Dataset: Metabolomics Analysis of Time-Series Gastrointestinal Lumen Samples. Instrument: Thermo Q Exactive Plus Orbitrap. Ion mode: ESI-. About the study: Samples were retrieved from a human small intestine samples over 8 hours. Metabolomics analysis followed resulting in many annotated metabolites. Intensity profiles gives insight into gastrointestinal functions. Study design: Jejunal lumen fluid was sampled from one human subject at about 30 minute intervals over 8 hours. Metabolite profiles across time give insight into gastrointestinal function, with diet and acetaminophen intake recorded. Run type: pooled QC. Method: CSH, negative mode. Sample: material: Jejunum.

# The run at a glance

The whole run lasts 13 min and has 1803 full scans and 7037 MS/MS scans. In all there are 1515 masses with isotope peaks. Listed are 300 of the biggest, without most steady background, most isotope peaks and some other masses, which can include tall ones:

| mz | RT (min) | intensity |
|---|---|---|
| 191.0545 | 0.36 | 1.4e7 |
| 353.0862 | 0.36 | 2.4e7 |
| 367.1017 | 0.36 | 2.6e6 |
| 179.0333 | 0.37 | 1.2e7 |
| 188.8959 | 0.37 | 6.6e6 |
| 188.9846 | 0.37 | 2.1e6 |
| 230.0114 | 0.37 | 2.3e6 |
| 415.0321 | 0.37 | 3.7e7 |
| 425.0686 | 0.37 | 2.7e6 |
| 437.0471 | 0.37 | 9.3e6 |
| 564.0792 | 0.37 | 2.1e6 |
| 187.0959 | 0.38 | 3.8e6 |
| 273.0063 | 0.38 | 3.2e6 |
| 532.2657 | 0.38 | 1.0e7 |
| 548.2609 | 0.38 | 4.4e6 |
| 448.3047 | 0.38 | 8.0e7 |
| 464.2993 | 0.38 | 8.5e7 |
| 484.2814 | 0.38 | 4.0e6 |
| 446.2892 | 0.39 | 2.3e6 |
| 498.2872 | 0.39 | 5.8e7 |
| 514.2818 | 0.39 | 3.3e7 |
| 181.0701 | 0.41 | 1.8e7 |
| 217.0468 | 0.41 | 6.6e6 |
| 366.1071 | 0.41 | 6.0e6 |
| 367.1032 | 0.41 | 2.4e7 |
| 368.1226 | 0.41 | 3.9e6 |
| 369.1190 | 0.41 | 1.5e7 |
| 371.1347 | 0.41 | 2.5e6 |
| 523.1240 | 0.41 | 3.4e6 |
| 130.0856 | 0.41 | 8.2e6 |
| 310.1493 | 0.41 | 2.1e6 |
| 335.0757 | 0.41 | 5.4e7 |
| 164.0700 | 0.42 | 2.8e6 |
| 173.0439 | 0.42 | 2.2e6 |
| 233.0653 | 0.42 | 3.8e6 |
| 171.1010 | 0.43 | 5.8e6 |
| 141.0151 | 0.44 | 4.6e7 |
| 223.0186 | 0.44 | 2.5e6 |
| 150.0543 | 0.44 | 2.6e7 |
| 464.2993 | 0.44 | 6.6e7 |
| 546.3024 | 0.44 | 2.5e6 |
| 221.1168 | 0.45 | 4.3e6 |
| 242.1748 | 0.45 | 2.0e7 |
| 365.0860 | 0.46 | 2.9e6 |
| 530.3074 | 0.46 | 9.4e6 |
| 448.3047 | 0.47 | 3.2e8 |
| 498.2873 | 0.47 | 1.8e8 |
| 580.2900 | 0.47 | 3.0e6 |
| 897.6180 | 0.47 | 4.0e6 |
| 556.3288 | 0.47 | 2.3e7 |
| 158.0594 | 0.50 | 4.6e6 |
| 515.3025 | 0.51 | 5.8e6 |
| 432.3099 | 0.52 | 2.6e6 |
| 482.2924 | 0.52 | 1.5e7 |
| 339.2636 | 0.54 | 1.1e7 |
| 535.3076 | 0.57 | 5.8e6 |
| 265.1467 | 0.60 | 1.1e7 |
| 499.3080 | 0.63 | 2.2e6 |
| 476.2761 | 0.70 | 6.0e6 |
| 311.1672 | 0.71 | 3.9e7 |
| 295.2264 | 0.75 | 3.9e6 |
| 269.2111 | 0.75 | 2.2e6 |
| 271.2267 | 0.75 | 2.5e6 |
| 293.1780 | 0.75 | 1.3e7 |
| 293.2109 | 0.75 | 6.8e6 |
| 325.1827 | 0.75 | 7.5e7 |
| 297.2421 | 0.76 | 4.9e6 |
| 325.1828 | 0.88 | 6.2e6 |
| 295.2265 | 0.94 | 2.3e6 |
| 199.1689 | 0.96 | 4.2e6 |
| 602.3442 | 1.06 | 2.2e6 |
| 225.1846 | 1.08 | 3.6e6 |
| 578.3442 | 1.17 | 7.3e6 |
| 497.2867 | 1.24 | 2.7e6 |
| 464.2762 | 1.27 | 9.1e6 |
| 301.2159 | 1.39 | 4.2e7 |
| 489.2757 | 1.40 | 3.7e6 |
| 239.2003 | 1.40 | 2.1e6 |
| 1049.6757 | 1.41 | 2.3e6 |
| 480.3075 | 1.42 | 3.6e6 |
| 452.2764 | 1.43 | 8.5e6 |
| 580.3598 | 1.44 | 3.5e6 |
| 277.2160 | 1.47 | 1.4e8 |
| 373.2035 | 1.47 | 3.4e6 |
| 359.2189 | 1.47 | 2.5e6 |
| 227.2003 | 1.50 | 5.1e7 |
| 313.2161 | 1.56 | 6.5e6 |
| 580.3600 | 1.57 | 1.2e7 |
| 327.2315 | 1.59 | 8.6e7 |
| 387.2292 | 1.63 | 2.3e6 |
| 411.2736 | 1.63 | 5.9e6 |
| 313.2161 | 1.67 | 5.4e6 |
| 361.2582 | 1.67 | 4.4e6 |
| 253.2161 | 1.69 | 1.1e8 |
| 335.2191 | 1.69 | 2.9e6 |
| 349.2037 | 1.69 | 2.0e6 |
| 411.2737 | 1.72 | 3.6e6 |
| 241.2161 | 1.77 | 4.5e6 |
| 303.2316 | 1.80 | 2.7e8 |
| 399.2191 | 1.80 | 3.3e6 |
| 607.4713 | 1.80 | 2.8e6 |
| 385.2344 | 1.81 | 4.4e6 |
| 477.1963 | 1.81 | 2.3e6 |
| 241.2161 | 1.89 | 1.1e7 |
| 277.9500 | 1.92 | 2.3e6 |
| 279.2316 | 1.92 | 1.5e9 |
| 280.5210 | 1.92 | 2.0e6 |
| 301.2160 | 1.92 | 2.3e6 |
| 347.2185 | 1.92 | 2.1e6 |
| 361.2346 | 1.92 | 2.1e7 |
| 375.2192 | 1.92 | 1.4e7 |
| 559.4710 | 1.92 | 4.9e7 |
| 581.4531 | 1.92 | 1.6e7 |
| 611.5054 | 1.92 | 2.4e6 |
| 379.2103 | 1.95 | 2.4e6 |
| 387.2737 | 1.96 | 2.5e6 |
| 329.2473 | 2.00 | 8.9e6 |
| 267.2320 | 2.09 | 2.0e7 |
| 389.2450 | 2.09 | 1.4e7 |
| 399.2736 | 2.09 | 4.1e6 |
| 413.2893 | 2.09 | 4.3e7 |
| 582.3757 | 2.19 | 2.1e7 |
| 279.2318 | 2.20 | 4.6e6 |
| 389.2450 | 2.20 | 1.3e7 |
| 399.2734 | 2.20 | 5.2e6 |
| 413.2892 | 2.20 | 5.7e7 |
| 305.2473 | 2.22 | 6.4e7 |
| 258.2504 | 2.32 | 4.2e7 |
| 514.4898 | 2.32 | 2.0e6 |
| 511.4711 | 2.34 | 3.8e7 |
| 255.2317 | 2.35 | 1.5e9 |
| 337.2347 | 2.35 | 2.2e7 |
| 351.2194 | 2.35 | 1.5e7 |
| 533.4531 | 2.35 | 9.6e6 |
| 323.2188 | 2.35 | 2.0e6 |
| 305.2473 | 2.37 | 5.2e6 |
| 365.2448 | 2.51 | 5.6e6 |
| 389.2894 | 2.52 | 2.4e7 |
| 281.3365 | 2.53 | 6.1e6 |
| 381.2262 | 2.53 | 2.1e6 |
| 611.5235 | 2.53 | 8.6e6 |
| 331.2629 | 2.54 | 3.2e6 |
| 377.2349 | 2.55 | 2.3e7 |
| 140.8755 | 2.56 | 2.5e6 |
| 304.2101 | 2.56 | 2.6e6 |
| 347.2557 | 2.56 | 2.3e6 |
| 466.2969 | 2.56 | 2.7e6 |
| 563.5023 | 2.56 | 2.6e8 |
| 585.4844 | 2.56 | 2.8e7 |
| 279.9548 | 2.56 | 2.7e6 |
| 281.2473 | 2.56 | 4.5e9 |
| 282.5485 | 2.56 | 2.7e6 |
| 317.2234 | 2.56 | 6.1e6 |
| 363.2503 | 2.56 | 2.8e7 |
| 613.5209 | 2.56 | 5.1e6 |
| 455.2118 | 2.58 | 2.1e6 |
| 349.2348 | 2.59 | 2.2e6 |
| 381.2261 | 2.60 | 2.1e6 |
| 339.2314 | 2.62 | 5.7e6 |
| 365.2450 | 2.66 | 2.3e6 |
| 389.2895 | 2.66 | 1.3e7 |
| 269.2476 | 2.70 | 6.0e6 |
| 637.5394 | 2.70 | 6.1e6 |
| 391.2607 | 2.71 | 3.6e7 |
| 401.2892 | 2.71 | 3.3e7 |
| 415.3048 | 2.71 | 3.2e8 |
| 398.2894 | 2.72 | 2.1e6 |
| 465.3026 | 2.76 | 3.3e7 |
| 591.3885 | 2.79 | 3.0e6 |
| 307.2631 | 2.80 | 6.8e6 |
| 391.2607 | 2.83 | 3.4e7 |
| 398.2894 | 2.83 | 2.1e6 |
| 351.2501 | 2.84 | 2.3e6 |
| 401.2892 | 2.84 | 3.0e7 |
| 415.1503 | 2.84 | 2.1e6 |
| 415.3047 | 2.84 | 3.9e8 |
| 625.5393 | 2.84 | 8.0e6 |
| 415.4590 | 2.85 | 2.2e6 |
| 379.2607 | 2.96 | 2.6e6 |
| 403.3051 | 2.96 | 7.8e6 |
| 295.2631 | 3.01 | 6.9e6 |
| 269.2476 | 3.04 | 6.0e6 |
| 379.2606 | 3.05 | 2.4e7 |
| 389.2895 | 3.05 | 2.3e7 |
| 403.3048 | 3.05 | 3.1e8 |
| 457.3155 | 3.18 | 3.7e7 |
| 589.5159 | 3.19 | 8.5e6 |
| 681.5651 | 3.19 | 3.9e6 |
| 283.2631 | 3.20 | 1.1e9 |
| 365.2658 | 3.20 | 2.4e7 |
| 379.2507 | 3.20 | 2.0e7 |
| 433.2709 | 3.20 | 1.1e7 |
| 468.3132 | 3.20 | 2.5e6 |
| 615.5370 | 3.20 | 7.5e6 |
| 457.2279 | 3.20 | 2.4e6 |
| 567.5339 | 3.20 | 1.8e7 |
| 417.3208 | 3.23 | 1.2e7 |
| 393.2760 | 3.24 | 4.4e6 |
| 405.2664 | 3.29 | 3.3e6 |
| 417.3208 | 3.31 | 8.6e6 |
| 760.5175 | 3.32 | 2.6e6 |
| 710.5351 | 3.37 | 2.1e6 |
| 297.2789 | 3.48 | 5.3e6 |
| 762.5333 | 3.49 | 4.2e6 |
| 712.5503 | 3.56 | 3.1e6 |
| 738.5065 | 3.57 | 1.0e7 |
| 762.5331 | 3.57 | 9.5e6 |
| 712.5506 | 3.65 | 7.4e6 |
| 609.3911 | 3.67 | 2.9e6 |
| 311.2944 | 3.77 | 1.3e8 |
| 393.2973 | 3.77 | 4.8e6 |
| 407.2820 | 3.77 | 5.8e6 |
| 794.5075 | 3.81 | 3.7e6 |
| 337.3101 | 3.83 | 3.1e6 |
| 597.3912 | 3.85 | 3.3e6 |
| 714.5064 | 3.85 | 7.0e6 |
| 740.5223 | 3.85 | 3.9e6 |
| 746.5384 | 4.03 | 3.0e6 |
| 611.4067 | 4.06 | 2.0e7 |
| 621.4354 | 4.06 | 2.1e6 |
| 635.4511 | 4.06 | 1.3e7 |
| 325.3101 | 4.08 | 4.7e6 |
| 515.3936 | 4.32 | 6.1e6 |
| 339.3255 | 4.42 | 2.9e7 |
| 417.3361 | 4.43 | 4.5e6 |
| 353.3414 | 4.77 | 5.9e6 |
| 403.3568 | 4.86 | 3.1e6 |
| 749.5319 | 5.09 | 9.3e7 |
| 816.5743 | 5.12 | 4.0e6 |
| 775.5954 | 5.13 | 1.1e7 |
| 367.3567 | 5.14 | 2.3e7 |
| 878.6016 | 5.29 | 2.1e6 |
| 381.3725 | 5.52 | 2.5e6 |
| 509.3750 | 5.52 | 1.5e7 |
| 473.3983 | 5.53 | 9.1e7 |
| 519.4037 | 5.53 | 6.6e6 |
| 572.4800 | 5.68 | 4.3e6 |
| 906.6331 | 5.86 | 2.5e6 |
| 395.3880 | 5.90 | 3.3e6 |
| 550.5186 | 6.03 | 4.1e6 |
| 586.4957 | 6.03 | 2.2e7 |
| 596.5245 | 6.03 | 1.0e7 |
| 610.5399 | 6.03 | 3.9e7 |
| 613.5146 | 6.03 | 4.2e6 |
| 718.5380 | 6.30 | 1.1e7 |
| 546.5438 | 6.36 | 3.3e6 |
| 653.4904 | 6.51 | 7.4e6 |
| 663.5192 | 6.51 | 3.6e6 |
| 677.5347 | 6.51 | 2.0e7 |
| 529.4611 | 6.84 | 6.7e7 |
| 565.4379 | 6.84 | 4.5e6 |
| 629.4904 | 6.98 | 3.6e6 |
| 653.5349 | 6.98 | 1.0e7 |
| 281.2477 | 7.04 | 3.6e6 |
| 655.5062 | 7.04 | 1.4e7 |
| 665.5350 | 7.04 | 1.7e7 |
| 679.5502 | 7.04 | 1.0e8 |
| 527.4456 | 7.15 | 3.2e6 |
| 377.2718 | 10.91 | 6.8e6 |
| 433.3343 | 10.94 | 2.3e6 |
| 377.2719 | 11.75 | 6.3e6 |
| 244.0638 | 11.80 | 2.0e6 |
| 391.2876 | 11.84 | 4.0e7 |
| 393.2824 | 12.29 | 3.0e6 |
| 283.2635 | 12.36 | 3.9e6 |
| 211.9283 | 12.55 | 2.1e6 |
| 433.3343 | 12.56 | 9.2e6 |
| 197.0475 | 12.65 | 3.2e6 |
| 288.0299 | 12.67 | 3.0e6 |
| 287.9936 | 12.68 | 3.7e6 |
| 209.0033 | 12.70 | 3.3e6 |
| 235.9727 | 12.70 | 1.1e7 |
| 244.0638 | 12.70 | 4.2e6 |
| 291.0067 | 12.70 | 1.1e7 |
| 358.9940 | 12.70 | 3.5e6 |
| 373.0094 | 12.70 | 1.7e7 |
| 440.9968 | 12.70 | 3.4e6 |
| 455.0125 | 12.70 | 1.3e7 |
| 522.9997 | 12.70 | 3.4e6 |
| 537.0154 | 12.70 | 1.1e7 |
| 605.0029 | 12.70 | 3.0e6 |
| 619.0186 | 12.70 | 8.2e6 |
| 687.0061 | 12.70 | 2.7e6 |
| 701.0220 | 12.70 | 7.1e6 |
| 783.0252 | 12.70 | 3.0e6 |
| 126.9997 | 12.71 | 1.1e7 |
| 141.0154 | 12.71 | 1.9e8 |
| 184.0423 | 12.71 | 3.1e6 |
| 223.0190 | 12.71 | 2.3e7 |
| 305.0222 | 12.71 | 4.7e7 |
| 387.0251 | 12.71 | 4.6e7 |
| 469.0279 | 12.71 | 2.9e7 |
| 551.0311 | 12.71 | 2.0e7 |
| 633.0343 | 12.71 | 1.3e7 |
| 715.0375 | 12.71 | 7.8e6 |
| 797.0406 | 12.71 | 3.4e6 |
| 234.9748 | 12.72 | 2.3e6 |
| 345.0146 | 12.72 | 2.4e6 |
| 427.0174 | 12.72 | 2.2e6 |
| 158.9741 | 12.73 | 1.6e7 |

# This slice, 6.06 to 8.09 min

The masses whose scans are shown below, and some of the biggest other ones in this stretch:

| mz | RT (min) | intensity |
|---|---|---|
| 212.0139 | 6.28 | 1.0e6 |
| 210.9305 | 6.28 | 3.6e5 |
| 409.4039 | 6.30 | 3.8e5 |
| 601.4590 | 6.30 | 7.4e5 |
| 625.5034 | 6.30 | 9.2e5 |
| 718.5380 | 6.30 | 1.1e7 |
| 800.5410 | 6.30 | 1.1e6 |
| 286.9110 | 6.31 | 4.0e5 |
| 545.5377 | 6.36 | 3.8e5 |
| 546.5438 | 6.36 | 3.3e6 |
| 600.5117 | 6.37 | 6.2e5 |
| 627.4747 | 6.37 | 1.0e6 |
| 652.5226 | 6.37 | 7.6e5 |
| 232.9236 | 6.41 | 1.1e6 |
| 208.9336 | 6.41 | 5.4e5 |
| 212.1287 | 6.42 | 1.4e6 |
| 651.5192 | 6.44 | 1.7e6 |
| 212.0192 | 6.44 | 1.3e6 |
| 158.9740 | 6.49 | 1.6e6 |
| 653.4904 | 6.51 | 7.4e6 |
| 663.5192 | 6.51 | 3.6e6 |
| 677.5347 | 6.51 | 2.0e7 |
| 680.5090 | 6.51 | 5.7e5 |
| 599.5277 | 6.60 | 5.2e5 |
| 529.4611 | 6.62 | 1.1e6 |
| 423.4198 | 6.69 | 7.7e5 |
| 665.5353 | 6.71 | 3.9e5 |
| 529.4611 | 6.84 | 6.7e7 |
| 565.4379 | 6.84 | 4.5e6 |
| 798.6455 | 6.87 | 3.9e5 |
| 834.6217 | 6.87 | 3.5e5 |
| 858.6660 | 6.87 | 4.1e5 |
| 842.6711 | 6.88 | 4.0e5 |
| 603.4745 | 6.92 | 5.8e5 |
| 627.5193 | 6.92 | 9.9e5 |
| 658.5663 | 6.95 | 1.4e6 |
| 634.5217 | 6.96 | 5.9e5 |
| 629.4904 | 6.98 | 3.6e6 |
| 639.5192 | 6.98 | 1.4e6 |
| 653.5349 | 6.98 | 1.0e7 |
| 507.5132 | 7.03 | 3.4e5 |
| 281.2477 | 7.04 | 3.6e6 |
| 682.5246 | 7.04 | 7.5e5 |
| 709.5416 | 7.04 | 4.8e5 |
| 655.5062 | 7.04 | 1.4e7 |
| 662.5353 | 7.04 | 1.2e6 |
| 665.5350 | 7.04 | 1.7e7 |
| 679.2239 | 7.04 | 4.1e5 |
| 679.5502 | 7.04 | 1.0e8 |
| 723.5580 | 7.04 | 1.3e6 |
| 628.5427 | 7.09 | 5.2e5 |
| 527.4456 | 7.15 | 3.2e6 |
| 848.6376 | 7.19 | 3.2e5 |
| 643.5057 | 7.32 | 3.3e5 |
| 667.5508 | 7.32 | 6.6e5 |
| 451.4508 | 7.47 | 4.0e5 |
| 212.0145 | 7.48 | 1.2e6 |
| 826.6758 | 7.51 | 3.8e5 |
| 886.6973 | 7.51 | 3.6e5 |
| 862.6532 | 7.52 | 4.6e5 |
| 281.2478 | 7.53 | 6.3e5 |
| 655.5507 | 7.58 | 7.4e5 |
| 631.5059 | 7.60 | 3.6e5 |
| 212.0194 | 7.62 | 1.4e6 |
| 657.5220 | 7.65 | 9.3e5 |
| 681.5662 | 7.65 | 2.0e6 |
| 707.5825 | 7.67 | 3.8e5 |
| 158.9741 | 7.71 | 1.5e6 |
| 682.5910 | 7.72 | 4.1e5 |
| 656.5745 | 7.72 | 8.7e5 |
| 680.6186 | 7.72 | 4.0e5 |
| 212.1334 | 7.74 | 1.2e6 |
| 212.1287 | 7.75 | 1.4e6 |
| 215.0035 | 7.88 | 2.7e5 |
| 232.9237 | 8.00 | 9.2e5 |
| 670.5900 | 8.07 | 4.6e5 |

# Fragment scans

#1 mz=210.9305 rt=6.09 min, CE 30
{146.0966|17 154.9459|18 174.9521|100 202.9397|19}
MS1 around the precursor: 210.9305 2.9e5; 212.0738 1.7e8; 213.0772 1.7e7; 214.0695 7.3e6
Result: Reads as inorganic or metal-containing ion. (p = 0.80)

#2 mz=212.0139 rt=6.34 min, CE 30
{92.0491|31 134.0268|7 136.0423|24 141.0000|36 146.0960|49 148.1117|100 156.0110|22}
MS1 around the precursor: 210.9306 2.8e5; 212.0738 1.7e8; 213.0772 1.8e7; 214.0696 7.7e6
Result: Not annotated. The spectrum may be mixed.

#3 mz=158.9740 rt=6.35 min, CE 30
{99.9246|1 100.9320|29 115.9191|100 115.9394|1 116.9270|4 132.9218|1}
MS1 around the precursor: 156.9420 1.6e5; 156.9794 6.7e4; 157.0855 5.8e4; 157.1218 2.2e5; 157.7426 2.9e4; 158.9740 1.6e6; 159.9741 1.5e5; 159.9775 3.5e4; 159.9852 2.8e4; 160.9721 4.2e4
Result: Reads as inorganic or metal-containing ion. (p = 0.80)

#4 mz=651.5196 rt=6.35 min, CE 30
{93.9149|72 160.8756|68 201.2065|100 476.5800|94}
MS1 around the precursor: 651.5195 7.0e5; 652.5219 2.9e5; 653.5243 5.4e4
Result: Reads as inorganic or metal-containing ion. (p = 0.65)

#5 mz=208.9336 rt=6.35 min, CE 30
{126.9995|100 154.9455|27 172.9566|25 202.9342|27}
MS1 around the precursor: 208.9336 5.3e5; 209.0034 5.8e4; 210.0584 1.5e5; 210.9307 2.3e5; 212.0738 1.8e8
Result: Reads as inorganic or metal-containing ion. A better scan would help confirm this. (p = 0.78)

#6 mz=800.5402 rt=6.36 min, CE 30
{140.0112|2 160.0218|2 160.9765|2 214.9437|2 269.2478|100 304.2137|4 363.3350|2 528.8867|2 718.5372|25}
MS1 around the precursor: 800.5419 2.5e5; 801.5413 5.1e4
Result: Ion formula probably C43H79NO10P-. A better scan would help confirm this. (p = 0.69).
Fragment ions: 718.5372 C39H77NO8P- (C4H2O2 lost) | 269.2478 C17H33O2-

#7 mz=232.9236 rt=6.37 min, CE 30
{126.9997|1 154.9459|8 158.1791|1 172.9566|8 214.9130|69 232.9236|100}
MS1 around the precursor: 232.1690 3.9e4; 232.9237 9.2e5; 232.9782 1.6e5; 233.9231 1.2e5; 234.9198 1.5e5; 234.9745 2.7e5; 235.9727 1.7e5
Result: Reads as inorganic or metal-containing ion. (p = 0.80)

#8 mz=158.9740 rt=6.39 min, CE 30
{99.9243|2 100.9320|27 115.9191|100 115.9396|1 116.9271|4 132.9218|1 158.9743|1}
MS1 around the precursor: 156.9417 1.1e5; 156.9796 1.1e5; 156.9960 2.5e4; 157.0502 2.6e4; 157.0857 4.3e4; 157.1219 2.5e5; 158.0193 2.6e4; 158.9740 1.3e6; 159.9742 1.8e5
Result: Reads as inorganic or metal-containing ion. (p = 0.80)

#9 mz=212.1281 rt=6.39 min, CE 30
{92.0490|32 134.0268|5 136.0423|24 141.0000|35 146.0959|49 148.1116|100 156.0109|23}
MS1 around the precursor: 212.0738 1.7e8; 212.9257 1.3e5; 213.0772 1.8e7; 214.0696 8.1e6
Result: Neutral losses: CH2O2 + H2O to 148.1116. The spectrum may be mixed.

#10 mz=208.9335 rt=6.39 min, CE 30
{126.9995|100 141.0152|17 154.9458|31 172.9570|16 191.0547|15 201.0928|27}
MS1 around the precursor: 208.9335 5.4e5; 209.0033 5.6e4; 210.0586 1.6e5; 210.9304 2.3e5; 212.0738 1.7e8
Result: Reads as inorganic or metal-containing ion. A better scan would help confirm this. (p = 0.78)

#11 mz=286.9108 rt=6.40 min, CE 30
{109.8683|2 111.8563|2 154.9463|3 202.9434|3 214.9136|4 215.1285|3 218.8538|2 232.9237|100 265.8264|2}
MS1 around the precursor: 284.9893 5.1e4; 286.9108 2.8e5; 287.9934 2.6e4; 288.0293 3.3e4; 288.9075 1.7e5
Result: Reads as inorganic or metal-containing ion. A better scan would help confirm this. (p = 0.78)

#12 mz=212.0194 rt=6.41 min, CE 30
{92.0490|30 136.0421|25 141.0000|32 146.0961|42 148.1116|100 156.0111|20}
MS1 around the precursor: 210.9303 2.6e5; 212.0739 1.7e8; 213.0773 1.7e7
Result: Unknown. The spectrum may be mixed.

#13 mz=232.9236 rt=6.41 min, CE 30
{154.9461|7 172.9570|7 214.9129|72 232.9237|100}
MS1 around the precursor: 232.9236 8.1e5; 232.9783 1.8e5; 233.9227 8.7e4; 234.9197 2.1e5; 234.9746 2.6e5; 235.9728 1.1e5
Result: Reads as inorganic or metal-containing ion. (p = 0.80)

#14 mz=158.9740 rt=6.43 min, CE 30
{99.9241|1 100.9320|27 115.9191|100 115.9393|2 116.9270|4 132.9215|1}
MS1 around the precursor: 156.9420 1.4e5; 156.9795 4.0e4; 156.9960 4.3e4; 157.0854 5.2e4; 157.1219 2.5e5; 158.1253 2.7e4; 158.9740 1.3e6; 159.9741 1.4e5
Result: Reads as inorganic or metal-containing ion. (p = 0.80)

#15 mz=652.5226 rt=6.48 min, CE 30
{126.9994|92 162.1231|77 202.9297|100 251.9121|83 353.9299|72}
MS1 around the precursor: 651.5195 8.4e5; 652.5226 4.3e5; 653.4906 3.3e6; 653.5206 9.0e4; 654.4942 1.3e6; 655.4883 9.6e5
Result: Reads as inorganic or metal-containing ion. (p = 0.65)

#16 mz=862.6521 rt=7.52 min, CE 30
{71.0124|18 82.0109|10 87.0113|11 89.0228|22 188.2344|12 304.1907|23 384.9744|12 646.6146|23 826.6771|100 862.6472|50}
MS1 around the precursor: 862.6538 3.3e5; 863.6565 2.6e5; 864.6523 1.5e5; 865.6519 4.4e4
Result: Probably HexCer 42:1;O3, C48H93NO9, as [M+Cl]-. (p = 0.71).
Fragment ions: 862.6472 C48H93ClNO9- precursor | 826.6771 C48H92NO9- (HCl lost) | 304.1907 C18H26NO3-

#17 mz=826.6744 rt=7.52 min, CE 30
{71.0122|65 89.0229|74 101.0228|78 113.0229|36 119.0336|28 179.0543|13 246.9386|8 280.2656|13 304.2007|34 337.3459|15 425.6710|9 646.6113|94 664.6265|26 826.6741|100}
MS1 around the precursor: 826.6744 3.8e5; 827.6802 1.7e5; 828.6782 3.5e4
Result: Appears at about the same time as scan 16, and together they fit one molecule, C48H93NO9, as [M+Cl]- there and [M-H]- here. Lipid HexCer 42:1;O3 (C48H93NO9, [M-H]-); chains and positions are not fixed.

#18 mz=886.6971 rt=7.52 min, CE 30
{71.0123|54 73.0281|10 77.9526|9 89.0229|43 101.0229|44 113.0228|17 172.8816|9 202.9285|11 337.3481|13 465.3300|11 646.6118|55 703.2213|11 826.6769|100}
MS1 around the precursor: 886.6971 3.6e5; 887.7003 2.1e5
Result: Elutes with scan 16, and the two masses fit one molecule, C48H93NO9, as [M+Cl]- there and [M+CH3COO]- here. Lipid HexCer 42:1;O3 (C48H93NO9, [M+CH3COO]-); chains and positions are not fixed.

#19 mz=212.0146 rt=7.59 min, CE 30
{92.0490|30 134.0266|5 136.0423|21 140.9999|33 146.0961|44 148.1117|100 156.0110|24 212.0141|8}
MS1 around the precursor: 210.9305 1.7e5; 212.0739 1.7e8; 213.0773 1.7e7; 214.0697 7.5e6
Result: Unknown. The spectrum may be mixed.

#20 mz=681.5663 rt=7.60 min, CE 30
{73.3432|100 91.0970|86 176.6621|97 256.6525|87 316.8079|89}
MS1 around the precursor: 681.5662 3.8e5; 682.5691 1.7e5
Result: Ion formula probably C41H77O7-. A better scan would help confirm this. Much of the strong signal is not assigned to this ion.

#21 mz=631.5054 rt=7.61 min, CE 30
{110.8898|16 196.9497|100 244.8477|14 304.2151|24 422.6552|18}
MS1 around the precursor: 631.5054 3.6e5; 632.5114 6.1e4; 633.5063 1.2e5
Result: Reads as inorganic or metal-containing ion. (p = 0.65)

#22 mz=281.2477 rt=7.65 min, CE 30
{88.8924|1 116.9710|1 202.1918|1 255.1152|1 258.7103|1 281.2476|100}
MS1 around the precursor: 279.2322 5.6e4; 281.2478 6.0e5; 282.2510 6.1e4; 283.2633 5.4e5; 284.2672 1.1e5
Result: Ion formula C18H33O2-; adduct and structure open.

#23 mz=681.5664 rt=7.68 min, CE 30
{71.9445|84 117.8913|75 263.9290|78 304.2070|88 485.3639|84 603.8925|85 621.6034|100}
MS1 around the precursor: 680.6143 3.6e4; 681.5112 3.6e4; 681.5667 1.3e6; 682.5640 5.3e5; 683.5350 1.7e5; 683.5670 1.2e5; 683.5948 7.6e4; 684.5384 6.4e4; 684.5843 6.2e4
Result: Ion formula probably C41H77O7-. Much of the strong signal is not assigned to this ion.

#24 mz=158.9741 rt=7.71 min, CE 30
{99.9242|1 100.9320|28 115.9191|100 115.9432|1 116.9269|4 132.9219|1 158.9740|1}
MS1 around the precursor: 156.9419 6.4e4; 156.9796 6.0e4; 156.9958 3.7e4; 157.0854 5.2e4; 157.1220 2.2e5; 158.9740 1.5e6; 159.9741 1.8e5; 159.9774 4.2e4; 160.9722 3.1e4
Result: Reads as inorganic or metal-containing ion. (p = 0.80)

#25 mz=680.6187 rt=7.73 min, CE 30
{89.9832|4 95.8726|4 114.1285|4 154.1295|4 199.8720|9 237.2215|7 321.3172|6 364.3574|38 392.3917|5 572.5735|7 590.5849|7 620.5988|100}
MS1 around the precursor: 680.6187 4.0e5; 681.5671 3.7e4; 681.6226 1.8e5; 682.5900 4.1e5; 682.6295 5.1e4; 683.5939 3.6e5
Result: Ion formula C42H82NO5-; adduct and structure open. A better scan would help confirm this.

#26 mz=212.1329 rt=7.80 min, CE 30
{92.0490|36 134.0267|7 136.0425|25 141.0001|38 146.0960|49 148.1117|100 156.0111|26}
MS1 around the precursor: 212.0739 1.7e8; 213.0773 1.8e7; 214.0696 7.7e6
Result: Not annotated. The spectrum may be mixed.

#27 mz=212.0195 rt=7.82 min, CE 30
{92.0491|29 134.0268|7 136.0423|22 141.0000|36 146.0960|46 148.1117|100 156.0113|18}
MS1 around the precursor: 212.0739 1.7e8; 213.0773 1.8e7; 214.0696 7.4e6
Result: Unknown. The spectrum may be mixed.

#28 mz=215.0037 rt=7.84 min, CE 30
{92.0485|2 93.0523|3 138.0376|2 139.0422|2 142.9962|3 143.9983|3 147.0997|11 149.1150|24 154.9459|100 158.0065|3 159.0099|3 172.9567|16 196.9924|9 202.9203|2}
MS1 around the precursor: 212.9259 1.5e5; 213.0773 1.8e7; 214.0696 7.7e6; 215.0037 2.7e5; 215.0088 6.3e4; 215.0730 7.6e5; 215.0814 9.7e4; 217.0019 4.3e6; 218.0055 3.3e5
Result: Formula candidates: C10H9Cl2O- 0.09. The spectrum may be mixed.

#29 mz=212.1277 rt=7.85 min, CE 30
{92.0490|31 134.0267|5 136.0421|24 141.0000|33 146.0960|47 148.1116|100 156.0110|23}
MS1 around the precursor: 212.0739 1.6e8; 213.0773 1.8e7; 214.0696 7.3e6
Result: Neutral losses: CH2O2 + H2O to 148.1116. The spectrum may be mixed.

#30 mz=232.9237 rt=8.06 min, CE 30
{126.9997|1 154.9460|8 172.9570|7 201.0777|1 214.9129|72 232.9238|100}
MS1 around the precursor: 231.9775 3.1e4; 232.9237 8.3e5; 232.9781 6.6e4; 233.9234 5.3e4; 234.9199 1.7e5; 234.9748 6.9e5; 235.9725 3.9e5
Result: Reads as inorganic or metal-containing ion. (p = 0.80)

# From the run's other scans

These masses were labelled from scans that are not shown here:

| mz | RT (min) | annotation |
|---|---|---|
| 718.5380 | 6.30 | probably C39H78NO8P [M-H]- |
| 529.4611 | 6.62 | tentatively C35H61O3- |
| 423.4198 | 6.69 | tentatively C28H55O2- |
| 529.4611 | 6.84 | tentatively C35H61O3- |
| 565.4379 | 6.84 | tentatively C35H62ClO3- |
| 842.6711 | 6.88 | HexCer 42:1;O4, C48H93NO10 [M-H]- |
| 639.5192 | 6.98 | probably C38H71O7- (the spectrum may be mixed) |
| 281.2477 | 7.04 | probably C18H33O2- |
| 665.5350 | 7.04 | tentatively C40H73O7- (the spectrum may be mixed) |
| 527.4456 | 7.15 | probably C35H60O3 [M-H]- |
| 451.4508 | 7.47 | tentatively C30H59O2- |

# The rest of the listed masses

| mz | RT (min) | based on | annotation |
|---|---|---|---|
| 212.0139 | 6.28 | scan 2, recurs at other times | unknown (perhaps background, or a peak's tail) |
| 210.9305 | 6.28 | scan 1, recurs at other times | probably an inorganic or metal-containing ion (perhaps background, or a peak's tail) |
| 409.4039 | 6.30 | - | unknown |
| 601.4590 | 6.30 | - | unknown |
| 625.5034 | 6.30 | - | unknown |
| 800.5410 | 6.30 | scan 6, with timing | tentatively C43H79NO10P-, though it may just be [M-H+CH3COONa]- of the molecule that gives 718.5380 (C39H78NO8P) |
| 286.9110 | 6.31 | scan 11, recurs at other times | probably an inorganic or metal-containing ion (perhaps background, or a peak's tail) |
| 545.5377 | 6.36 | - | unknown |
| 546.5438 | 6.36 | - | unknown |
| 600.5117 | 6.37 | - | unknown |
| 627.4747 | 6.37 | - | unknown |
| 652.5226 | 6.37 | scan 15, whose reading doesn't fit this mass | unknown |
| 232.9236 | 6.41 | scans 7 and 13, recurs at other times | probably an inorganic or metal-containing ion (perhaps background, or a peak's tail) |
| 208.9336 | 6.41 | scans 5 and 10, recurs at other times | probably an inorganic or metal-containing ion (perhaps background, or a peak's tail) |
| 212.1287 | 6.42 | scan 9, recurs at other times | unknown (perhaps background, or a peak's tail) |
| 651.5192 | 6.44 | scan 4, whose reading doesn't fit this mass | unknown |
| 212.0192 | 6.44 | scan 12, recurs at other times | unknown (perhaps background, or a peak's tail) |
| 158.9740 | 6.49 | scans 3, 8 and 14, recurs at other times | probably an inorganic or metal-containing ion (perhaps background, or a peak's tail) |
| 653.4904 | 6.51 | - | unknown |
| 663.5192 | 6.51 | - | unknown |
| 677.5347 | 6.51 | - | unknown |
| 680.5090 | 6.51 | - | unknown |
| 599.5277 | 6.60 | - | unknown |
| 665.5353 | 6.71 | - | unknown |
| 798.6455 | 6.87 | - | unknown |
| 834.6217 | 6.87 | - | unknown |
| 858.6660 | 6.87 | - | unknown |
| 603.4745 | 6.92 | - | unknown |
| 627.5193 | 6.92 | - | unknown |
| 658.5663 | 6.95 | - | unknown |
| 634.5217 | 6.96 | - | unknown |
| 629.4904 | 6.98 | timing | probably [M+Cl]- of the molecule that gives 639.5192 (C37H70O5) |
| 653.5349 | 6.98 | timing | probably [M+CH3COO]- of the molecule that gives 639.5192 (C37H70O5) |
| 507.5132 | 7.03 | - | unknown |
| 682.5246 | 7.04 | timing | probably [M+NO3]- of the molecule that gives 665.5350 (tentatively C39H72O5) |
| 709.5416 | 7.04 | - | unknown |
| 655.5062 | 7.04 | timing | probably [M+Cl]- of the molecule that gives 665.5350 (tentatively C39H72O5) |
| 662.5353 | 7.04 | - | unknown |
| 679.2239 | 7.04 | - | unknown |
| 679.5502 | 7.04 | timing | probably [M+CH3COO]- of the molecule that gives 665.5350 (tentatively C39H72O5) |
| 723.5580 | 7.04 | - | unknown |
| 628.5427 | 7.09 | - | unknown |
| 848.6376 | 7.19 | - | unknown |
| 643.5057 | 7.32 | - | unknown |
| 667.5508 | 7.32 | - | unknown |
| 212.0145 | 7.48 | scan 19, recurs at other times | unknown (perhaps background, or a peak's tail) |
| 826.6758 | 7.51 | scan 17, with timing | probably [M-H]- of the molecule that gives 862.6532 (likely HexCer 42:1;O3) |
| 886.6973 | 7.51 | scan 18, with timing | probably [M+CH3COO]- of the molecule that gives 862.6532 (likely HexCer 42:1;O3) |
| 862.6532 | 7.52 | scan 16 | likely HexCer 42:1;O3, C48H93NO9 [M+Cl]- |
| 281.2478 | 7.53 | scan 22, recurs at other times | probably C18H33O2- (perhaps background, or a peak's tail) |
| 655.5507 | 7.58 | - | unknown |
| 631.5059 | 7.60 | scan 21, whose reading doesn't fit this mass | unknown |
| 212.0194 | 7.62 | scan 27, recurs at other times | unknown (perhaps background, or a peak's tail) |
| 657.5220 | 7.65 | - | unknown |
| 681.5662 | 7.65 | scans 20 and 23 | tentatively C41H77O7- (the spectrum may be mixed) |
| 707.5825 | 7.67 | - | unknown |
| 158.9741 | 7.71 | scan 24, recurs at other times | probably an inorganic or metal-containing ion (perhaps background, or a peak's tail) |
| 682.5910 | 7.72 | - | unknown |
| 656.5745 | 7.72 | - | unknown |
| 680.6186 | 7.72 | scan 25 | probably C42H82NO5- |
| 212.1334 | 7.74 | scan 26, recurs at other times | unknown (perhaps background, or a peak's tail) |
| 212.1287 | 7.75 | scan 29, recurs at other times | unknown (perhaps background, or a peak's tail) |
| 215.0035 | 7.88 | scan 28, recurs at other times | unknown (perhaps background, or a peak's tail) |
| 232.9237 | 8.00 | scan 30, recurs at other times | probably an inorganic or metal-containing ion (perhaps background, or a peak's tail) |
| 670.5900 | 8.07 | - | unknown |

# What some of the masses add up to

- At 6.98 min, 3 masses probably come from one molecule, C37H70O5: 639.5192 [M+HCOO]-, 653.5349 [M+CH3COO]- and 629.4904 [M+Cl]-.
- At 7.04 min, 4 masses probably come from one molecule, C39H72O5: 665.5350 [M+HCOO]-, 679.5502 [M+CH3COO]-, 655.5062 [M+Cl]- and 682.5246 [M+NO3]-.
- At 7.52 min, 3 masses probably come from one molecule, likely HexCer 42:1;O3 (C48H93NO9): 862.6532 [M+Cl]-, 826.6758 [M-H]- and 886.6973 [M+CH3COO]-.